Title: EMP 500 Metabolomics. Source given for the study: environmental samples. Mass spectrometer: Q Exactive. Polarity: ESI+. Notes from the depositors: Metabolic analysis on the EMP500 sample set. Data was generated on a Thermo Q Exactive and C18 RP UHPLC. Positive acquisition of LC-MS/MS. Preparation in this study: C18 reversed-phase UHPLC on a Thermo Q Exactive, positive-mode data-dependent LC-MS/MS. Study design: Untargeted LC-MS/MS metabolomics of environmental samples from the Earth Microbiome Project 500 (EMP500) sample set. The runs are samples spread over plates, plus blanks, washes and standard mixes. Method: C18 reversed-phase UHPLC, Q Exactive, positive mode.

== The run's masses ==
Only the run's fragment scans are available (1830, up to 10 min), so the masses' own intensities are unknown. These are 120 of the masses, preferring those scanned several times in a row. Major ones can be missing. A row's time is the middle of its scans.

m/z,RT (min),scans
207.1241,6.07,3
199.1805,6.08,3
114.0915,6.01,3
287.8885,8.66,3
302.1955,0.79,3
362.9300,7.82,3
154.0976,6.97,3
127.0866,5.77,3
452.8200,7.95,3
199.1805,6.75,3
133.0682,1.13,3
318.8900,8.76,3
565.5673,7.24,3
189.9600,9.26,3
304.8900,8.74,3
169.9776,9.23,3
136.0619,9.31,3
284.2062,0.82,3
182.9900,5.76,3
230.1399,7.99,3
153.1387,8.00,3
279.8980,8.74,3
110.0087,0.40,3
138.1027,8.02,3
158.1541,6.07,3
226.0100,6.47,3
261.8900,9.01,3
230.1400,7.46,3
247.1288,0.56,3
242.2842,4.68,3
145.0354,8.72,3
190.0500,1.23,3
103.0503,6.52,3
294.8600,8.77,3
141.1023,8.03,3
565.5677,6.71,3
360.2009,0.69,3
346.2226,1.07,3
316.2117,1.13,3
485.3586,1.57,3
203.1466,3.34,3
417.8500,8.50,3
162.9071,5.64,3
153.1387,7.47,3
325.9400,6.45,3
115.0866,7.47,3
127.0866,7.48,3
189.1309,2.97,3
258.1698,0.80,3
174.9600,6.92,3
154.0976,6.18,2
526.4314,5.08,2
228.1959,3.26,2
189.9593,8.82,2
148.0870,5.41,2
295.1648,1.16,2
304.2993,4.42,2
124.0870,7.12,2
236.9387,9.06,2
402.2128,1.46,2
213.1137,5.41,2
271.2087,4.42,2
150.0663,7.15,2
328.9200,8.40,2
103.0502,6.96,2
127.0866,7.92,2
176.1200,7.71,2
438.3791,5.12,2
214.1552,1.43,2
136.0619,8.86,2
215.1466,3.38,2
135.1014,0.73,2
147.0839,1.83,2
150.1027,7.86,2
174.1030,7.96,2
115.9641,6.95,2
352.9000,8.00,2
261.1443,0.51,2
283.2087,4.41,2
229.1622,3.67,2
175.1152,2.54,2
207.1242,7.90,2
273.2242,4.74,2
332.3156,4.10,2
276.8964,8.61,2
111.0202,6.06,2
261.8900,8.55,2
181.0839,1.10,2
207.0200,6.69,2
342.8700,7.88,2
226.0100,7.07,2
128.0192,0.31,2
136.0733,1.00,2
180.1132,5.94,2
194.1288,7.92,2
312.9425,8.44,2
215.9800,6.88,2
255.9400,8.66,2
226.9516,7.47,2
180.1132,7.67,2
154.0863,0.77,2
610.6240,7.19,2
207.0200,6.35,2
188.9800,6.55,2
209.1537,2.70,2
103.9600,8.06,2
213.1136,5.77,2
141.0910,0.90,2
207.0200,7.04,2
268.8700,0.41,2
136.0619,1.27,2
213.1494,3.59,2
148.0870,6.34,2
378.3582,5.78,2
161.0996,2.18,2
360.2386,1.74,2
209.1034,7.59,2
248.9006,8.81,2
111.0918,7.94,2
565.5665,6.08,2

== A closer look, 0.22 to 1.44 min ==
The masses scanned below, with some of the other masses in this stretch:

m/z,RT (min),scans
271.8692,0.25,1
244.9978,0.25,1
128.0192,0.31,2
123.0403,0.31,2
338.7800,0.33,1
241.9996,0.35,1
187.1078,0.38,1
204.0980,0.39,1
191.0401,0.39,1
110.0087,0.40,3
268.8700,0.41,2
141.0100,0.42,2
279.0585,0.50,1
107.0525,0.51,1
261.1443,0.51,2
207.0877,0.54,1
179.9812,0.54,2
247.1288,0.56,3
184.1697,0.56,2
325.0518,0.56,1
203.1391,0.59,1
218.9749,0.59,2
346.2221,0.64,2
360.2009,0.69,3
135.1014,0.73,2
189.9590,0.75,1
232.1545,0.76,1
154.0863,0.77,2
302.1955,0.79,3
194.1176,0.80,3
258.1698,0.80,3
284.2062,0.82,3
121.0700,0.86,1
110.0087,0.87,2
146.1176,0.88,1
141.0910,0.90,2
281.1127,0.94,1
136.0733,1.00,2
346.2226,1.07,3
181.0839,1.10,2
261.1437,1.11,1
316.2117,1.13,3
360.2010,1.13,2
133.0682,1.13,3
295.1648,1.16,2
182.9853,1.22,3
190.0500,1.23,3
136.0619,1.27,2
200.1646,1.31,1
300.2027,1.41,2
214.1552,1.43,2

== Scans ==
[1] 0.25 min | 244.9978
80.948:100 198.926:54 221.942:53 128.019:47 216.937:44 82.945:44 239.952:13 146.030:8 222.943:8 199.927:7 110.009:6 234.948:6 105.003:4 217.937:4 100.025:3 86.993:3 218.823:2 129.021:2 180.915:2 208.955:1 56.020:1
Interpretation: Reads as inorganic or metal-containing ion. (p = 0.80)

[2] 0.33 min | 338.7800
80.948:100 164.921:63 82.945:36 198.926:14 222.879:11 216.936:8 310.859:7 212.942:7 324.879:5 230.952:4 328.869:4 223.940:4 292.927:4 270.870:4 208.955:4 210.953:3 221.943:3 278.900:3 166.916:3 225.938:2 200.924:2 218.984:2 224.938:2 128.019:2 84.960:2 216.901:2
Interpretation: Reads as inorganic or metal-containing ion. (p = 0.80)

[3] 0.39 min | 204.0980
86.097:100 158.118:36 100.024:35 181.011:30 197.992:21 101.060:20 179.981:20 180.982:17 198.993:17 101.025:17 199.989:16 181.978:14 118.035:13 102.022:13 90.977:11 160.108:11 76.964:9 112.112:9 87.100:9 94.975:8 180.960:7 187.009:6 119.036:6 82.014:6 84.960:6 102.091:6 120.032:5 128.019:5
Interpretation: Best ion formula, uncertain: C7H14N3O4+. May be an in-source fragment. Some main peaks are unassigned, so the spectrum may be mixed.

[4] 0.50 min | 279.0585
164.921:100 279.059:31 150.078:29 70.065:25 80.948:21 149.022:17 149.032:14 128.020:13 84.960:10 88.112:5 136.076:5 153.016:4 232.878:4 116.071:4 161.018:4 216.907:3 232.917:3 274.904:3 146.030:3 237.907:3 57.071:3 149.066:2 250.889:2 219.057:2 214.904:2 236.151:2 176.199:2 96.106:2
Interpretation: Small ions: 70.065 C4H8N+. Commonly read as 70.065 (proline immonium), though other structures fit. No confident formula. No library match.

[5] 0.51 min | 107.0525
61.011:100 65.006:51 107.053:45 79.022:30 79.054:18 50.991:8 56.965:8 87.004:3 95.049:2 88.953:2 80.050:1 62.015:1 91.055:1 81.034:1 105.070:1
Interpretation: C4H11OS+; most likely C4H10OS as [M+H]+. No structure assigned. (p = 0.97).
Candidates for C4H10OS [M+H]+, with the chance of each: 0.31 Diethyl sulfoxide, CCS(=O)CC; 0.04 C=[SH](=O)CCC; 0.65 not listed
Fragment ions: 50.991 = H3OS+ (C4H8 lost); 61.011 = C2H5S+ (C2H6O lost); 65.006 = CH5OS+ (C3H6 lost); 79.022 = C2H7OS+ (C2H4 lost); 107.053 = C4H11OS+ (precursor)

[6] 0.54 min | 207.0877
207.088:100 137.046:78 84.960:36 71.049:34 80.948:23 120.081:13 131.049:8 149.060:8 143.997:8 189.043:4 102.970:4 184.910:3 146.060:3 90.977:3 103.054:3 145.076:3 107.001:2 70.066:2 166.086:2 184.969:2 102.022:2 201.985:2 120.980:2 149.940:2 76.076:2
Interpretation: C9H11N4O2+; most likely C9H10N4O2 as [M+H]+. No structure assigned. (p = 0.94). Likely class: Imidazopyrimidines.
Fragment ions: 71.049 = C4H7O+; 120.081 = C8H10N+ (CHN3O2 lost); 137.046 = C5H5N4O+ (C4H6O lost); 207.088 = C9H11N4O2+ (precursor)

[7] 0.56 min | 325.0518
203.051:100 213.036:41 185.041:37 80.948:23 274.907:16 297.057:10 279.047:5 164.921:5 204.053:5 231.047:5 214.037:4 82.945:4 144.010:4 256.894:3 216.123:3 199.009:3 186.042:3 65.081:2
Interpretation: Ion formula C10H17N2O6S2+; adduct and structure open. A better scan would help confirm this.

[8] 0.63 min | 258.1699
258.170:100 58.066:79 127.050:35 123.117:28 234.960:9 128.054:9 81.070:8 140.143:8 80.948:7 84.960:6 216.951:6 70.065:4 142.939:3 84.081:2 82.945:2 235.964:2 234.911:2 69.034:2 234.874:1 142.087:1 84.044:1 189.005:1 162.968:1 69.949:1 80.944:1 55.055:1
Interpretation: C13H24NO4+; most likely C13H23NO4 as [M+H]+. No structure assigned. (p = 0.96).
Candidates for C13H23NO4 [M+H]+, with the chance of each: 0.13 4-oxo-4-(2,2,6,6-tetramethylpiperidin-4-yl)oxybutanoic acid, CC1(C)CC(OC(=O)CCC(=O)O)CC(C)(C)N1; 0.04 COC(=O)CC(=O)OC1CC(C)(C)NC(C)(C)C1; 0.83 not listed
Fragment ions: 58.066 = C3H8N+; 70.065 = C4H8N+; 81.070 = C6H9+; 123.117 = C9H15+; 140.143 = C9H18N+; 258.170 = C13H24NO4+ (precursor)

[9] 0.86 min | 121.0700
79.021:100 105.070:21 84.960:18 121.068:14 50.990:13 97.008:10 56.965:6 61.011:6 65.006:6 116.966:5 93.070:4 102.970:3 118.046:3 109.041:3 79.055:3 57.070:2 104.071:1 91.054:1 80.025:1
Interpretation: C5H13OS+; most likely C5H12OS as [M+H]+. No structure assigned. (p = 0.86).
Fragment ions: 50.990 = H3OS+ (C5H10 lost); 61.011 = C2H5S+ (C3H8O lost); 65.006 = CH5OS+ (C4H8 lost); 79.021 = C2H7OS+ (C3H6 lost); 121.068 = C5H13OS+ (precursor)

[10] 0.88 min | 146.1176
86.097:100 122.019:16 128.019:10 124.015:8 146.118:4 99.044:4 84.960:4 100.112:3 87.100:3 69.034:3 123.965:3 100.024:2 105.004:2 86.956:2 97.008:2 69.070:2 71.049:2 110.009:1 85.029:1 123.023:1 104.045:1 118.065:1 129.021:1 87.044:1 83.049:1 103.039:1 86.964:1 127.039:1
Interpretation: Ion formula C7H16NO2+; adduct and structure open. (p = 1.00).
Fragment ions: 86.097 = C5H12N+ (C2H4O2 lost); 146.118 = C7H16NO2+ (precursor)

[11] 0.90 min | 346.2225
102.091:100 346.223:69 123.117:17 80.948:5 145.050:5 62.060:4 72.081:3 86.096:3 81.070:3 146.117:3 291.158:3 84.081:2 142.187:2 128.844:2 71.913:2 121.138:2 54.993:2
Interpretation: C17H32NO6+; most likely C17H31NO6 as [M+H]+. No structure assigned. (p = 0.97).
Candidates for C17H31NO6 [M+H]+, with the chance of each: 0.16 CC1(C)CC(OC(=O)CCC(=O)OCCO)CC(C)(C)N1CCO (in silico); 0.05 CC1(C)CC(OCCOC(=O)CCC(=O)O)CC(C)(C)N1CCO (in silico); 0.79 not listed
Fragment ions: 102.091 = C5H12NO+; 123.117 = C9H15+; 145.050 = C6H9O4+; 346.223 = C17H32NO6+ (precursor)

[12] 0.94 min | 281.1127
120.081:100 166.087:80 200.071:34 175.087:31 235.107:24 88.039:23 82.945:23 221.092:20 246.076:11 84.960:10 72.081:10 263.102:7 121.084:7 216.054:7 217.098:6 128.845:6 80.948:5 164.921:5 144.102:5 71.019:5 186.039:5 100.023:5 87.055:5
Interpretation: Formula C13H16N2O5, ion [M+H]+. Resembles Asp-Phe (NC(CC(=O)O)C(=O)NC(Cc1ccccc1)C(=O)O) but not peak for peak; possibly an isomer. Class: Organic acids and derivatives / Carboxylic acids and derivatives.
Fragment ions: 88.039 = C3H6NO2+; 120.081 = C8H10N+; 166.087 = C9H12NO2+; 175.087 = C10H11N2O+; 200.071 = C12H10NO2+; 217.098 = C12H13N2O2+ (CH2O2 + H2O lost); 221.092 = C11H13N2O3+ (C2H4O2 lost); 235.107 = C12H15N2O3+ (CH2O2 lost); 246.076 = C13H12NO4+ (H2O + NH3 lost); 263.102 = C13H15N2O4+ (H2O lost)

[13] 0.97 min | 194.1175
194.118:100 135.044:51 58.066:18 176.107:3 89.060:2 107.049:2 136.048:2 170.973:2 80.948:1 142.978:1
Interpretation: C11H16NO2+; most likely C11H16NO2 as [M]+. No structure assigned. (p = 0.87).
Candidates for C11H16NO2 [M]+, with the chance of each: 0.57 (4-carboxyphenyl)methyl-trimethylazanium, C[N+](C)(C)Cc1ccc(C(=O)O)cc1; 0.06 (3-carboxyphenyl)methyl-trimethylazanium, C[N+](C)(C)Cc1cccc(C(=O)O)c1; 0.37 not listed
Fragment ions: 58.066 = C3H8N+; 107.049 = C7H7O+ (C4H9NO lost); 135.044 = C8H7O2+ (C3H9N lost); 176.107 = C11H14NO+ (H2O lost); 194.118 = C11H16NO2+ (precursor)

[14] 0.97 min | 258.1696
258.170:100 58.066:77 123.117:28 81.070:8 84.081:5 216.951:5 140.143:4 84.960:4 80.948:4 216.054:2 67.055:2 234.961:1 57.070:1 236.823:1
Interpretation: C13H24NO4+; most likely C13H23NO4 as [M+H]+. No structure assigned. (p = 0.99).
Candidates for C13H23NO4 [M+H]+, with the chance of each: 0.39 4-oxo-4-(2,2,6,6-tetramethylpiperidin-4-yl)oxybutanoic acid, CC1(C)CC(OC(=O)CCC(=O)O)CC(C)(C)N1; 0.07 COC(=O)CC(=O)OC1CC(C)(C)NC(C)(C)C1; 0.54 not listed
Fragment ions: 58.066 = C3H8N+; 81.070 = C6H9+; 84.081 = C5H10N+; 123.117 = C9H15+; 140.143 = C9H18N+; 258.170 = C13H24NO4+ (precursor)

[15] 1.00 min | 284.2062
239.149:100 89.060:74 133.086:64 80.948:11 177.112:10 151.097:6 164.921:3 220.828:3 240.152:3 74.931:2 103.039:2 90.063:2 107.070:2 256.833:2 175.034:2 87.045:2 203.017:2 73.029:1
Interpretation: C12H30NO6+; most likely C12H26O6 as [M+NH4]+. No structure assigned. (p = 0.92). Likely class: Organooxygen compounds.
Candidates for C12H26O6 [M+NH4]+, with the chance of each: 0.54 3,6,9,12,15-Pentaoxaheptadecan-1-ol, CCOCCOCCOCCOCCOCCO; 0.46 not listed
Fragment ions: 89.060 = C4H9O2+; 133.086 = C6H13O3+; 151.097 = C6H15O4+; 239.149 = C10H23O6+ (C2H7N lost)

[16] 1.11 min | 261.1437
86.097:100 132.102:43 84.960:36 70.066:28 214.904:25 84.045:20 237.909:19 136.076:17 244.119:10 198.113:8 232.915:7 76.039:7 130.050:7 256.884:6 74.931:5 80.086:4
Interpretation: C11H21N2O5+; most likely C11H20N2O5 as [M+H]+. No structure assigned. (p = 0.97). Likely class: Carboxylic acids and derivatives.
Candidates for C11H20N2O5 [M+H]+, with the chance of each: 0.21 gamma-Glutamylleucine, CC(C)CC(NC(=O)CCC(N)C(=O)O)C(=O)O; 0.05 gamma-Glu-Ile, CCC(C)C(NC(=O)CCC(N)C(=O)O)C(=O)O; 0.74 not listed
Fragment ions: 70.066 = C4H8N+; 76.039 = C2H6NO2+; 84.045 = C4H6NO+; 86.097 = C5H12N+; 130.050 = C5H8NO3+; 132.102 = C6H14NO2+; 136.076 = C8H10NO+; 198.113 = C10H16NO3+ (CH5NO2 lost); 244.119 = C11H18NO5+ (NH3 lost)

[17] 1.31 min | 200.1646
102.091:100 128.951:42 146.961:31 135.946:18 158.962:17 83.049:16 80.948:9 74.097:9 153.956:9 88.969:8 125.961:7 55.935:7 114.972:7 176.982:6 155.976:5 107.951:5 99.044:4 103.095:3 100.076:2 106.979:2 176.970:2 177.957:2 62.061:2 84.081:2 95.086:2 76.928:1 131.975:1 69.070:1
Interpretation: Ion formula C11H22NO2+; adduct and structure open. (p = 0.93).
Fragment ions: 83.049 = C5H7O+

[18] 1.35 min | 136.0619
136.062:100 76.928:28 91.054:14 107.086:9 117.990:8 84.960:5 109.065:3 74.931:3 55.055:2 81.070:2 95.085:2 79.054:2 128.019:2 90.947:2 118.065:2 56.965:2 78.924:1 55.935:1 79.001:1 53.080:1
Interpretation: Best ion formula, uncertain: C5H6N5+. A better scan would help confirm this.

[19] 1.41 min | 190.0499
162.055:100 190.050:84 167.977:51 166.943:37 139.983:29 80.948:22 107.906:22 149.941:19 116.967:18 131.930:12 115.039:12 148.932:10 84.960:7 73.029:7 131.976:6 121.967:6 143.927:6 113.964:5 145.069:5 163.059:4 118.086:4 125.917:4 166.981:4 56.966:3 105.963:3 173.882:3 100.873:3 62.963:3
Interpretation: Tentatively Kynurenic acid, O=C(O)c1cc(=O)c2ccccc2[nH]1 (C10H7NO3, [M+H]+). Some main peaks are unassigned, so the spectrum may be mixed.

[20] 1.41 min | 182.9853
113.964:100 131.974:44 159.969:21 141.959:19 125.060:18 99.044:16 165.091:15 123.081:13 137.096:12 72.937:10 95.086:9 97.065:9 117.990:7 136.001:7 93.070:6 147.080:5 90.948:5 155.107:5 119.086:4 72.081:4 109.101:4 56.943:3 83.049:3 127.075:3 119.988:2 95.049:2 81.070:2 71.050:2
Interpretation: Likely iron adduct ion: FeC5H7N2O2+. A better scan would help confirm this. (p = 0.92)

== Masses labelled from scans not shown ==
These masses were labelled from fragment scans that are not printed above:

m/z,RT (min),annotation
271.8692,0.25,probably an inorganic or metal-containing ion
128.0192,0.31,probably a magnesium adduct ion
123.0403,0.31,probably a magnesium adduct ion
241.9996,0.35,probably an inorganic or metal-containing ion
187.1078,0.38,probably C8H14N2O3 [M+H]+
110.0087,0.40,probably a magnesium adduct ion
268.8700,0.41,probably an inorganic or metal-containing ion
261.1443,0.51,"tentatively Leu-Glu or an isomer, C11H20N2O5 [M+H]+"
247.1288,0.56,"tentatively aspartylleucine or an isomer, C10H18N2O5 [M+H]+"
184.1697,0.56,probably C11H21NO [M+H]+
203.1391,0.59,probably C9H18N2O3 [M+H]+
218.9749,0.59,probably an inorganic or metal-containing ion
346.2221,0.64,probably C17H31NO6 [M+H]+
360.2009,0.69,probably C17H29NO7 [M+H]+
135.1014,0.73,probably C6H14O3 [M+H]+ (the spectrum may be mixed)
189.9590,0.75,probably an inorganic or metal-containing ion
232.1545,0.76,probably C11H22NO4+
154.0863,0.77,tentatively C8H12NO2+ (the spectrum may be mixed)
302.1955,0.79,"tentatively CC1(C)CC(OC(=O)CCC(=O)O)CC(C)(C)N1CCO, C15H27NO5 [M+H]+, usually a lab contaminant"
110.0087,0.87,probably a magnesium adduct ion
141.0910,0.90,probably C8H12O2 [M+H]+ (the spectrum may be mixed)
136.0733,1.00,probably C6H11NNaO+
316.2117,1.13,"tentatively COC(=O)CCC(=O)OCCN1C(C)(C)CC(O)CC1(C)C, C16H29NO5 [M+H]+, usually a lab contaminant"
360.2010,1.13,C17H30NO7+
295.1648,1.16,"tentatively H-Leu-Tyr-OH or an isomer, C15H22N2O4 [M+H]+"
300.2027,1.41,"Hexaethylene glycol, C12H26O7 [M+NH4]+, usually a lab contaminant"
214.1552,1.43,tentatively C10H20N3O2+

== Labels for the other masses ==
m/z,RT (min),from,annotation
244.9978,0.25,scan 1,probably an inorganic or metal-containing ion
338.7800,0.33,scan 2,probably an inorganic or metal-containing ion
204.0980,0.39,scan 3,tentatively C7H14N3O4+ (the spectrum may be mixed)
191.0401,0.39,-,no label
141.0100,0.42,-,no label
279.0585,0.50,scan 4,no label
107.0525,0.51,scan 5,probably C4H10OS [M+H]+
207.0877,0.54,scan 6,probably C9H10N4O2 [M+H]+
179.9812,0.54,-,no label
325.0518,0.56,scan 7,probably C10H17N2O6S2+
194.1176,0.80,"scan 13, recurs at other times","probably C11H16NO2 [M]+ (perhaps background, or a peak's tail)"
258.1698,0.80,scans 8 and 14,probably C13H23NO4 [M+H]+
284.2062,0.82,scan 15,probably C12H26O6 [M+NH4]+
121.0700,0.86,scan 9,probably C5H12OS [M+H]+
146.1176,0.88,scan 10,C7H16NO2+
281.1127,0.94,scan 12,"tentatively Asp-Phe or an isomer, C13H16N2O5 [M+H]+"
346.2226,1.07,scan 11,probably C17H31NO6 [M+H]+
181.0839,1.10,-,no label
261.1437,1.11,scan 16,probably C11H20N2O5 [M+H]+
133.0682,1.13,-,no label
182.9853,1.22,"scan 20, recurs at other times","probably an iron adduct ion (perhaps background, or a peak's tail)"
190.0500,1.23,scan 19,"tentatively Kynurenic acid, C10H7NO3 [M+H]+ (the spectrum may be mixed)"
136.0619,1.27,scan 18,tentatively C5H6N5+
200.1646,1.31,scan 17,C11H22NO2+